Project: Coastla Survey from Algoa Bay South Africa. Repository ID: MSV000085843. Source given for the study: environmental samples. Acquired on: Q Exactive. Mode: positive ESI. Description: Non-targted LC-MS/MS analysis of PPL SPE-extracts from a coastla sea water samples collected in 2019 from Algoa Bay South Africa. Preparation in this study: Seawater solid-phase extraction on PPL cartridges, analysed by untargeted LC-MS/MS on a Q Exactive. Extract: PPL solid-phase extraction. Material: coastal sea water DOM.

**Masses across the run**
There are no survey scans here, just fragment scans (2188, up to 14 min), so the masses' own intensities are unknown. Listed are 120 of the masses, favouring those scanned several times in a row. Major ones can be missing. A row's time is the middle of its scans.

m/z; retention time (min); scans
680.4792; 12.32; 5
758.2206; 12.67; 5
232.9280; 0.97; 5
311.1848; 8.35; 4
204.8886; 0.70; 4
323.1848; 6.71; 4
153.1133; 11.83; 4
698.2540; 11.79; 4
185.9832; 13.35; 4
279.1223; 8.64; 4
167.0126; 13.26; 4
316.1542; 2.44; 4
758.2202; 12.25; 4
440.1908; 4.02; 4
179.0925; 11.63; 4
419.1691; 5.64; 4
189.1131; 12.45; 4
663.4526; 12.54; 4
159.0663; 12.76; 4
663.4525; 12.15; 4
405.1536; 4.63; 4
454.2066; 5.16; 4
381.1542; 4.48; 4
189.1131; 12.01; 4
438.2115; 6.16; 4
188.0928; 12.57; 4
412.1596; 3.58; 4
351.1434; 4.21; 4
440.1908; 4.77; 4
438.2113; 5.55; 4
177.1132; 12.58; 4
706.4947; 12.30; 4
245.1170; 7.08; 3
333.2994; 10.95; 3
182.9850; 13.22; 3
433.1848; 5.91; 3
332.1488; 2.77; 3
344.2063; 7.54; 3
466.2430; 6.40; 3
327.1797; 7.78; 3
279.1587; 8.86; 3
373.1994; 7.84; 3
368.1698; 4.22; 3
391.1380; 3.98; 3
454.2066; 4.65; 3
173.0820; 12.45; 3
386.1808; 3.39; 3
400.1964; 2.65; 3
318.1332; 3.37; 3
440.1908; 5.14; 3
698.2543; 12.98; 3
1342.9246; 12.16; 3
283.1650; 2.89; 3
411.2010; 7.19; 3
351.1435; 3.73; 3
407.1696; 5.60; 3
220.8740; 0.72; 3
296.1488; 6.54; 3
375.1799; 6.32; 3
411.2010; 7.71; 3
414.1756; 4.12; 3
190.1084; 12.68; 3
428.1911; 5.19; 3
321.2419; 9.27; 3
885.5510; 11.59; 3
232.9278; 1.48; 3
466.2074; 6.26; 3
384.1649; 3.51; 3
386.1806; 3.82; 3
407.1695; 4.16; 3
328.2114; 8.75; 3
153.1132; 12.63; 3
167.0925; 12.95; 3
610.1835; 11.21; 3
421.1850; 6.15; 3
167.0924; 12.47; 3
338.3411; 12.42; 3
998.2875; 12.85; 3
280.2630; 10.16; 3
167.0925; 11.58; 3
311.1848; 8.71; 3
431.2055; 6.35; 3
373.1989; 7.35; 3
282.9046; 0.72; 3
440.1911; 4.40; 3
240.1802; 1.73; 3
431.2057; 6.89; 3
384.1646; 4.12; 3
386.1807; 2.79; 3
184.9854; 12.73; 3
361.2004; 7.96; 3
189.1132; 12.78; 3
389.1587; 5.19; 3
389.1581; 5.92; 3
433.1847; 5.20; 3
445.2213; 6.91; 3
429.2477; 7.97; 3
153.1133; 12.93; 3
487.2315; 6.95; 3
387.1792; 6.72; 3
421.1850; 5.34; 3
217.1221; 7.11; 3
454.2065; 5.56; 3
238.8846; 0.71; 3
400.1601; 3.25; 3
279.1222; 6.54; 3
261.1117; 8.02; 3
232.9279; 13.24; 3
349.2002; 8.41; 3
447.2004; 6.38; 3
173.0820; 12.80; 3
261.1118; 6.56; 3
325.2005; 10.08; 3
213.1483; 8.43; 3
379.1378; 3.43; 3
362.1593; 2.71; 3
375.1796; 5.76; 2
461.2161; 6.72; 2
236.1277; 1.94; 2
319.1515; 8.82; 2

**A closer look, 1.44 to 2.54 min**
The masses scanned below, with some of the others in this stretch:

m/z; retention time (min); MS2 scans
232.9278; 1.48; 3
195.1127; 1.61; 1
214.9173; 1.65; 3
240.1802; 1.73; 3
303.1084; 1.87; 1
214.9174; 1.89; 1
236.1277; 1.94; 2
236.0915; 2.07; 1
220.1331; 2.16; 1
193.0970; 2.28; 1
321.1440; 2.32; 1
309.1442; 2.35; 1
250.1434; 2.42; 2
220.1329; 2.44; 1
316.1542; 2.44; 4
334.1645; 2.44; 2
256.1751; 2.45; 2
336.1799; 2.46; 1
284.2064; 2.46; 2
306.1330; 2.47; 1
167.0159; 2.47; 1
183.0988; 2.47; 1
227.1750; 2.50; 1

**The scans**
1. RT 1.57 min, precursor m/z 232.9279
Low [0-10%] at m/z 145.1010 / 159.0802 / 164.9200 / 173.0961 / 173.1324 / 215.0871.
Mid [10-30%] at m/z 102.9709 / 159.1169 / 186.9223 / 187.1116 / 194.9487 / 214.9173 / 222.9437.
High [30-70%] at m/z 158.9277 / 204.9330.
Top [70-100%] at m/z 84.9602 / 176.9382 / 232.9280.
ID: Reads as inorganic or metal-containing ion.

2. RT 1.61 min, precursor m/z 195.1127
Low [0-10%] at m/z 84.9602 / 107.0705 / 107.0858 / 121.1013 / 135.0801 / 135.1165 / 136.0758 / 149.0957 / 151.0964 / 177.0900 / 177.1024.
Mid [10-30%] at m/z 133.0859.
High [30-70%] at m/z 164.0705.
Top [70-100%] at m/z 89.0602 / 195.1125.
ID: Likely formula C10H14N2O2 ([M+H]+, ion C10H15N2O2+).
Peak assignments: m/z 136.0758 C8H10NO+ (C2H5NO lost); m/z 164.0705 C9H10NO2+ (CH5N lost); m/z 177.1024 C10H13N2O+ (H2O lost); m/z 195.1125 C10H15N2O2+ (precursor)
Possible structures for C10H14N2O2 [M+H]+ (probability): O=C1C2CCCN2C(=O)C2CCCN12: 11%; Laccarin, CC(O)=C1C(O)=NC2C1=NCCC2C: 4%; none of these: 85%

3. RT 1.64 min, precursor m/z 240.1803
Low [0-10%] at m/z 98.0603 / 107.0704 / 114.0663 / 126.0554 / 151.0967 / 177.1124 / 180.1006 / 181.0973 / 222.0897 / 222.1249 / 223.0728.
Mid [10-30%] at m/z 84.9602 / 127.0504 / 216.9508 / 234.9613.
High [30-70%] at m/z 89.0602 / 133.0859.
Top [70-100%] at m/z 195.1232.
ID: [M+NH4]+ of C10H22O5; best candidate, uncertain: 3,6,9,12-Tetraoxatetradecan-1-ol, CCOCCOCCOCCOCCO. Likely class: Organooxygen compounds.
Peak assignments: m/z 89.0602 C4H9O2+; m/z 151.0967 C6H15O4+ (C4H11NO lost); m/z 177.1124 C8H17O4+; m/z 195.1232 C8H19O5+ (C2H7N lost)
Possible structures for C10H22O5 [M+NH4]+ (probability): 3,6,9,12-Tetraoxatetradecan-1-ol, CCOCCOCCOCCOCCO: 70%; none of these: 30%

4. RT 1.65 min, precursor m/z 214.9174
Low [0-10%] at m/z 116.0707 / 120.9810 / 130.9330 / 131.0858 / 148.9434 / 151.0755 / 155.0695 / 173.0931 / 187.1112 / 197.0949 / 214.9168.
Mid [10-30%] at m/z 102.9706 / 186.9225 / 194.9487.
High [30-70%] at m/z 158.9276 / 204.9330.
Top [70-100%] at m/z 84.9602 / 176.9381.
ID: Reads as inorganic or metal-containing ion.

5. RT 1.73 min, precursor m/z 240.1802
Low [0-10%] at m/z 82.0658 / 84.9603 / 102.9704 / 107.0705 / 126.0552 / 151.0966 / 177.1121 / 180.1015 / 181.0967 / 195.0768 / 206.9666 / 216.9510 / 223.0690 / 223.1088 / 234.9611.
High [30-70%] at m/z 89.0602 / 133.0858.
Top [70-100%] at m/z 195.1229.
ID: Likely 3,6,9,12-Tetraoxatetradecan-1-ol, CCOCCOCCOCCOCCO (C10H22O5, [M+NH4]+). Likely class: Organooxygen compounds.
Peak assignments: m/z 89.0602 C4H9O2+; m/z 107.0705 C4H11O3+ (C6H15NO2 lost); m/z 151.0966 C6H15O4+ (C4H11NO lost); m/z 177.1121 C8H17O4+; m/z 195.1229 C8H19O5+ (C2H7N lost)
Possible structures for C10H22O5 [M+NH4]+ (probability): 3,6,9,12-Tetraoxatetradecan-1-ol, CCOCCOCCOCCOCCO: 71%; none of these: 29%

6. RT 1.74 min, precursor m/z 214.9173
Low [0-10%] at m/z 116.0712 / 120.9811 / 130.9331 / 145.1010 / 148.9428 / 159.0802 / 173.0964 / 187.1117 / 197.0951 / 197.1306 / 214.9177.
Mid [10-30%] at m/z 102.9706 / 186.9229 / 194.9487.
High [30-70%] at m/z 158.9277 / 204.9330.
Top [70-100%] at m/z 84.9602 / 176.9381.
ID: Reads as inorganic or metal-containing ion.

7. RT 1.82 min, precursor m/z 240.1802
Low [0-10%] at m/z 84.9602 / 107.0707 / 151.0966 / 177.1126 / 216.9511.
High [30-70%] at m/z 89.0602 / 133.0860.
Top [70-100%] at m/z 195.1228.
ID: Likely 3,6,9,12-Tetraoxatetradecan-1-ol, CCOCCOCCOCCOCCO (C10H22O5, [M+NH4]+). Likely class: Organooxygen compounds.
Peak assignments: m/z 89.0602 C4H9O2+; m/z 107.0707 C4H11O3+ (C6H15NO2 lost); m/z 151.0966 C6H15O4+ (C4H11NO lost); m/z 177.1126 C8H17O4+; m/z 195.1228 C8H19O5+ (C2H7N lost)
Possible structures for C10H22O5 [M+NH4]+ (probability): 3,6,9,12-Tetraoxatetradecan-1-ol, CCOCCOCCOCCOCCO: 72%; none of these: 28%

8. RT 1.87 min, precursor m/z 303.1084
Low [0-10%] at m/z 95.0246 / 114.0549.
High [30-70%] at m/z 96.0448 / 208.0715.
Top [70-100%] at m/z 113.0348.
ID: C14H15N4O4+ fits the precursor's mass; [M+H]+ of C14H14N4O4. Structure not assigned.
Peak assignments: m/z 96.0448 C5H6NO+; m/z 113.0348 C4H5N2O2+ (C10H10N2O2 lost); m/z 208.0715 C9H10N3O3+ (C5H5NO lost)

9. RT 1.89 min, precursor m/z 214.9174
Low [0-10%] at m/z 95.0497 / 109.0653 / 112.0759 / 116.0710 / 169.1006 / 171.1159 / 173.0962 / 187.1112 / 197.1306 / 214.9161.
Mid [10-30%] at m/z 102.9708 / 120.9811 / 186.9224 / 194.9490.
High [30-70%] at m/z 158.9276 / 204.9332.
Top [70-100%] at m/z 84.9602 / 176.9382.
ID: Reads as inorganic or metal-containing ion.

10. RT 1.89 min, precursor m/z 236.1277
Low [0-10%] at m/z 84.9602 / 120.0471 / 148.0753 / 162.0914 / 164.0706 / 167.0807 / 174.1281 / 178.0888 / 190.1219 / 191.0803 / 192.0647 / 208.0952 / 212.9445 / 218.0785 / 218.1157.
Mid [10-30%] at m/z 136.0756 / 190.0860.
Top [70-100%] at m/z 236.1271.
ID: Composition C13H18NO3+; not identified further.

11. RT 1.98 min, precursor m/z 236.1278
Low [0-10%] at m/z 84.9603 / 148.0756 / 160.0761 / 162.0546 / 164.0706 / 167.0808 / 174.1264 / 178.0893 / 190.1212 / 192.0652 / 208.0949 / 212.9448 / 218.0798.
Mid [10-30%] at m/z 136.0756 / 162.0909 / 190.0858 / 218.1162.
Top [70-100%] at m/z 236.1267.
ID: Neutral losses: C2H6O to 190.0858. Small ions: 148.0756 C9H10NO+, 136.0756 C8H10NO+. Often a marker: 136.0756 (tyrosine immonium); isomers are possible. Formula: undetermined. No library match.

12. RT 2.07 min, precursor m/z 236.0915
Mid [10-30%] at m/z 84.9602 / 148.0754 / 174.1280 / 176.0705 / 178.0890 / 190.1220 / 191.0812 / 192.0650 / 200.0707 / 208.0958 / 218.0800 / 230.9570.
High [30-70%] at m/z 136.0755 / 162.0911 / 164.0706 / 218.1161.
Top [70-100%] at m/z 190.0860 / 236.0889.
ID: Likely formula C12H13NO4 ([M+H]+, ion C12H14NO4+).
Peak assignments: m/z 136.0755 C8H10NO+ (C4H4O3 lost); m/z 148.0754 C9H10NO+ (C3H4O3 lost); m/z 162.0911 C10H12NO+ (C2H2O3 lost); m/z 164.0706 C9H10NO2+ (C3H4O2 lost); m/z 176.0705 C10H10NO2+ (C2H4O2 lost); m/z 190.0860 C11H12NO2+ (CH2O2 lost); m/z 192.0650 C10H10NO3+ (C2H4O lost); m/z 200.0707 C12H10NO2+ (2 H2O lost)
Possible structures for C12H13NO4 [M+H]+ (probability): 4-(4-methoxy-2-methylanilino)-4-oxobut-2-enoic acid, COc1ccc(NC(=O)C=CC(=O)O)c(C)c1: 29%; none of these: 71%

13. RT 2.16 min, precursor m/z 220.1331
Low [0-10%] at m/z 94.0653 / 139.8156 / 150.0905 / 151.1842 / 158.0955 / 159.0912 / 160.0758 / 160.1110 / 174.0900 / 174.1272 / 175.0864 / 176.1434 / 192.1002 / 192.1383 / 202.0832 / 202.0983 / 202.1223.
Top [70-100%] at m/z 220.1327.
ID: Likely formula C13H17NO2 ([M+H]+, ion C13H18NO2+).
Peak assignments: m/z 94.0653 C6H8N+ (C7H10O2 lost); m/z 160.0758 C10H10NO+ (C3H8O lost); m/z 174.1272 C12H16N+ (CH2O2 lost); m/z 176.1434 C12H18N+ (CO2 lost); m/z 192.1383 C12H18NO+ (CO lost); m/z 202.0983 C13H14O2+•; m/z 202.1223 C13H16NO+ (H2O lost); m/z 220.1327 C13H18NO2+ (precursor)
Possible structures for C13H17NO2 [M+H]+ (probability): Pethidinic acid, CN1CCC(C(=O)O)(c2ccccc2)CC1: 32%; Dihydrosecurinine, O=C1CC2=CCC3CC2(O1)C1CCCCN31: 4%; none of these: 64%

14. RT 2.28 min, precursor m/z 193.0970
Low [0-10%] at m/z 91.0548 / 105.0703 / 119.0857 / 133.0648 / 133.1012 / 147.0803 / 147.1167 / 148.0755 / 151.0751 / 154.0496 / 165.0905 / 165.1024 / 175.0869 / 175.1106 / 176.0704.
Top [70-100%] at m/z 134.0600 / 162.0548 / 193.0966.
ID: Likely formula C10H12N2O2 ([M+H]+, ion C10H13N2O2+).
Peak assignments: m/z 105.0703 C8H9+ (C2H4N2O2 lost); m/z 134.0600 C8H8NO+ (C2H5NO lost); m/z 148.0755 C9H10NO+ (CH3NO lost); m/z 162.0548 C9H8NO2+ (CH5N lost); m/z 175.0869 C10H11N2O+ (H2O lost); m/z 193.0966 C10H13N2O2+ (precursor)

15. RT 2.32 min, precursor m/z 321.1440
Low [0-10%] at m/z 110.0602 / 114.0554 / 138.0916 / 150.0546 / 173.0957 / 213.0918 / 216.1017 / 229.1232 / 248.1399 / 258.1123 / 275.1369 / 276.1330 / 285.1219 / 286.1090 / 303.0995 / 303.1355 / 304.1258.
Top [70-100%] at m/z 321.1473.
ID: Neutral losses: H2O to 303.1355. Small ions: 138.0916 C8H12NO+, 114.0554 C5H8NO2+, 110.0602 C6H8NO+. Formula: undetermined. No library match.

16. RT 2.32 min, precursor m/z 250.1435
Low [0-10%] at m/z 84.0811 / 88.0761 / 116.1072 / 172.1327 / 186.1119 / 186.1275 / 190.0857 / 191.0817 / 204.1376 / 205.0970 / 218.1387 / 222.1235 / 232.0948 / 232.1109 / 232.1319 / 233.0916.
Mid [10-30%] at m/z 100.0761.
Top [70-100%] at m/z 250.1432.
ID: Composition C14H20NO3+; not identified further.
Peak assignments: m/z 84.0811 C5H10N+ (C9H10O3 lost); m/z 88.0761 C4H10NO+ (C10H10O2 lost); m/z 100.0761 C5H10NO+ (C9H10O2 lost); m/z 116.1072 C6H14NO+ (C8H6O2 lost); m/z 186.1119 C9H16NO3+ (C5H4 lost); m/z 186.1275 C13H16N+ (CH2O2 + H2O lost); m/z 190.0857 C11H12NO2+ (C3H8O lost); m/z 250.1432 C14H20NO3+ (precursor)

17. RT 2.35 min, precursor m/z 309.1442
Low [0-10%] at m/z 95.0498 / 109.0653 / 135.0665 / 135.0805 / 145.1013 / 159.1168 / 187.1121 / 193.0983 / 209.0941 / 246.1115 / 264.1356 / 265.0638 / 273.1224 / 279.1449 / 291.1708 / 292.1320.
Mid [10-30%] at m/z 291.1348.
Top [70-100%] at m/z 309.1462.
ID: Ion formula probably C15H21N2O5+. Another ion of the same compound would help confirm this.
Peak assignments: m/z 95.0498 C6H7O+; m/z 109.0653 C7H9O+; m/z 159.1168 C12H15+ (C3H6N2O5 lost); m/z 187.1121 C13H15O+ (C2H6N2O4 lost); m/z 193.0983 C10H13N2O2+ (C5H8O3 lost); m/z 291.1348 C15H19N2O4+ (H2O lost); m/z 309.1462 C15H21N2O5+ (precursor)

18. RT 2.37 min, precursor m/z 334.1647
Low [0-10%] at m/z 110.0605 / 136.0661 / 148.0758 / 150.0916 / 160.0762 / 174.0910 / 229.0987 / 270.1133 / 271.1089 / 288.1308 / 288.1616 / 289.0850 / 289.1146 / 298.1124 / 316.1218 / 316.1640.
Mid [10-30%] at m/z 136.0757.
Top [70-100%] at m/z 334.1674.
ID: Ion formula probably C18H24NO5+.

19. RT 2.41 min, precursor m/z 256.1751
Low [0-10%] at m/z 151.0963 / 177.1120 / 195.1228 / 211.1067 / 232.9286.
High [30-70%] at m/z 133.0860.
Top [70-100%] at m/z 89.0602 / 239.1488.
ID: C10H22O6, seen as [M+NH4]+; assigned to pentaethylene glycol, OCCOCCOCCOCCOCCO. Likely class: Organooxygen compounds.
Peak assignments: m/z 89.0602 C4H9O2+; m/z 151.0963 C6H15O4+ (C4H11NO2 lost); m/z 177.1120 C8H17O4+; m/z 195.1228 C8H19O5+ (C2H7NO lost); m/z 239.1488 C10H23O6+ (NH3 lost)
Possible structures for C10H22O6 [M+NH4]+ (probability): pentaethylene glycol, OCCOCCOCCOCCOCCO: 91%; none of these: 9%

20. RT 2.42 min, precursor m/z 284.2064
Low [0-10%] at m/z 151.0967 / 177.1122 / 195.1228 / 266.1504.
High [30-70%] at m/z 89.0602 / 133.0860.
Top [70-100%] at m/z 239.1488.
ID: [M+NH4]+ of C12H26O6; best candidate, uncertain: 3,6,9,12,15-Pentaoxaheptadecan-1-ol, CCOCCOCCOCCOCCOCCO. Likely class: Organooxygen compounds.
Peak assignments: m/z 89.0602 C4H9O2+; m/z 151.0967 C6H15O4+ (C6H15NO2 lost); m/z 195.1228 C8H19O5+ (C4H11NO lost); m/z 239.1488 C10H23O6+ (C2H7N lost)
Possible structures for C12H26O6 [M+NH4]+ (probability): 3,6,9,12,15-Pentaoxaheptadecan-1-ol, CCOCCOCCOCCOCCOCCO: 54%; none of these: 46%

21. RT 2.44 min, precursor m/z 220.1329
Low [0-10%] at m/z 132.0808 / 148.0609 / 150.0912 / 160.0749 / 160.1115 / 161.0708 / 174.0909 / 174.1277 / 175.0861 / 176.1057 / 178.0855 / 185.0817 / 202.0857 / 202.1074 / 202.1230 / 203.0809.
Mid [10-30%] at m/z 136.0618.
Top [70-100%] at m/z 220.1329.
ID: Ion formula probably C13H18NO2+.

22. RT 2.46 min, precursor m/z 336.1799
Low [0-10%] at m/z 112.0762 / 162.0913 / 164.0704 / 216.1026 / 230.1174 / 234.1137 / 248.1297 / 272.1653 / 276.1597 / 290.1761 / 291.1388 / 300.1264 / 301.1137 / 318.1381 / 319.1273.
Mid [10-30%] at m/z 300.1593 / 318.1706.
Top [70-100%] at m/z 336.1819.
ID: Likely formula C18H25NO5 ([M+H]+, ion C18H26NO5+).
Peak assignments: m/z 112.0762 C6H10NO+; m/z 162.0913 C10H12NO+ (C8H14O4 lost); m/z 164.0704 C9H10NO2+ (C9H16O3 lost); m/z 216.1026 C13H14NO2+ (C5H12O3 lost); m/z 230.1174 C14H16NO2+ (C4H10O3 lost); m/z 234.1137 C13H16NO3+ (C5H10O2 lost); m/z 272.1653 C17H22NO2+ (CH2O2 + H2O lost); m/z 276.1597 C16H22NO3+ (C2H4O2 lost); m/z 290.1761 C17H24NO3+ (CH2O2 lost); m/z 300.1593 C18H22NO3+ (2 H2O lost); m/z 318.1706 C18H24NO4+ (H2O lost); m/z 336.1819 C18H26NO5+ (precursor)

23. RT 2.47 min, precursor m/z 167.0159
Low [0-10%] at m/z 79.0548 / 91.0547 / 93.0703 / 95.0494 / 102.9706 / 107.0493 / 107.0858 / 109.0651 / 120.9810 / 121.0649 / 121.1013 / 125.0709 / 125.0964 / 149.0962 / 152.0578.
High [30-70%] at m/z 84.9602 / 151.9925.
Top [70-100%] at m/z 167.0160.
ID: Small ions: 91.0547 C7H7+, 79.0548 C6H7+. Formula: undetermined. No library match.

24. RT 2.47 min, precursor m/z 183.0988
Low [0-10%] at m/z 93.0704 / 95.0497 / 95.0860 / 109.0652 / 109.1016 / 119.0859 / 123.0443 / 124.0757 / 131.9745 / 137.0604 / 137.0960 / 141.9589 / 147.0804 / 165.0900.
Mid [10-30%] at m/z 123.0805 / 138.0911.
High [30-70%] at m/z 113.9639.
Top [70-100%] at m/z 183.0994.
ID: Composition C6H11N6O+; not identified further.

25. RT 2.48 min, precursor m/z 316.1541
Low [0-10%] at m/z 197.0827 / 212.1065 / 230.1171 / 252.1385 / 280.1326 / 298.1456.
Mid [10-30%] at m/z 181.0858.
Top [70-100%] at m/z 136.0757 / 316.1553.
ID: Composition C18H22NO4+; not identified further.
Peak assignments: m/z 136.0757 C8H10NO+ (C10H12O3 lost); m/z 181.0858 C10H13O3+ (C8H9NO lost); m/z 316.1553 C18H22NO4+ (precursor)

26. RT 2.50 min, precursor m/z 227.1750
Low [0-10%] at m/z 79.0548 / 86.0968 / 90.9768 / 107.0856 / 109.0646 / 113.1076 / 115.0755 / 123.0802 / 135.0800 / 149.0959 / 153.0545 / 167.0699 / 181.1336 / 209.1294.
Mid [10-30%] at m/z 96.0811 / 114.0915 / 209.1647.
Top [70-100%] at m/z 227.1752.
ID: Composition C12H23N2O2+; not identified further.
Peak assignments: m/z 79.0548 C6H7+ (C6H16N2O2 lost); m/z 86.0968 C5H12N+ (C7H11NO2 lost); m/z 96.0811 C6H10N+ (C6H13NO2 lost); m/z 107.0856 C8H11+ (C4H12N2O2 lost); m/z 109.0646 C7H9O+ (C5H14N2O lost); m/z 113.1076 C6H13N2+ (C6H10O2 lost); m/z 114.0915 C6H12NO+ (C6H11NO lost); m/z 115.0755 C6H11O2+ (C6H12N2 lost); m/z 123.0802 C8H11O+ (C4H12N2O lost); m/z 149.0959 C10H13O+; m/z 181.1336 C10H17N2O+ (C2H6O lost); m/z 209.1647 C12H21N2O+ (H2O lost); m/z 227.1752 C12H23N2O2+ (precursor)

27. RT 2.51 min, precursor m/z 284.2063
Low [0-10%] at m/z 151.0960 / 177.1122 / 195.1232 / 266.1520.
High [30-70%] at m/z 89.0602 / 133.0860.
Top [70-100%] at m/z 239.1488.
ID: [M+NH4]+ of C12H26O6; best candidate, uncertain: 3,6,9,12,15-Pentaoxaheptadecan-1-ol, CCOCCOCCOCCOCCOCCO. Likely class: Organooxygen compounds.
Peak assignments: m/z 89.0602 C4H9O2+; m/z 151.0960 C6H15O4+ (C6H15NO2 lost); m/z 195.1232 C8H19O5+ (C4H11NO lost); m/z 239.1488 C10H23O6+ (C2H7N lost)
Possible structures for C12H26O6 [M+NH4]+ (probability): 3,6,9,12,15-Pentaoxaheptadecan-1-ol, CCOCCOCCOCCOCCOCCO: 54%; none of these: 46%

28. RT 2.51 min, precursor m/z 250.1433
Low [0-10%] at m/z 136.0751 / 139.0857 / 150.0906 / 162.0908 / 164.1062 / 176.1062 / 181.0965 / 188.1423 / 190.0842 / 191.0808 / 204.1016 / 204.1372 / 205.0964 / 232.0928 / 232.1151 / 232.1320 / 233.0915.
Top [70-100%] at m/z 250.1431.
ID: Composition C14H20NO3+; not identified further.

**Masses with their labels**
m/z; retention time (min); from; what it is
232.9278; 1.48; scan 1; probably an inorganic or metal-containing ion
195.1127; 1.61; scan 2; probably C10H14N2O2 [M+H]+
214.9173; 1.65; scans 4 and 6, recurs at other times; probably an inorganic or metal-containing ion (perhaps background, or a peak's tail)
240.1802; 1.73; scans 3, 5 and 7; likely 3,6,9,12-Tetraoxatetradecan-1-ol, C10H22O5 [M+NH4]+, usually a lab contaminant
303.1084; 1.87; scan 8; probably C14H14N4O4 [M+H]+
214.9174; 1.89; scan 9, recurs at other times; probably an inorganic or metal-containing ion (perhaps background, or a peak's tail)
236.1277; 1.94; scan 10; probably C13H18NO3+
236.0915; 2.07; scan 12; probably C12H13NO4 [M+H]+
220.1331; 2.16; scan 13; probably C13H17NO2 [M+H]+
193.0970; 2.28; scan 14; probably C10H12N2O2 [M+H]+
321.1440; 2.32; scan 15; unassigned
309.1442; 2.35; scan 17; tentatively C15H21N2O5+
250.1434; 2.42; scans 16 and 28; C14H20NO3+
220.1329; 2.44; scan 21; tentatively C13H18NO2+
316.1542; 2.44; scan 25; C18H22NO4+
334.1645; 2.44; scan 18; tentatively C18H24NO5+
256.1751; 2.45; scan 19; pentaethylene glycol, C10H22O6 [M+NH4]+, usually a lab contaminant
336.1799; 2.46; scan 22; probably C18H25NO5 [M+H]+
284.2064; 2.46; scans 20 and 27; tentatively 3,6,9,12,15-Pentaoxaheptadecan-1-ol, C12H26O6 [M+NH4]+, usually a lab contaminant
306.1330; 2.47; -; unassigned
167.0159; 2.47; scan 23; unassigned
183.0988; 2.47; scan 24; probably C6H11N6O+
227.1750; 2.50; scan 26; C12H23N2O2+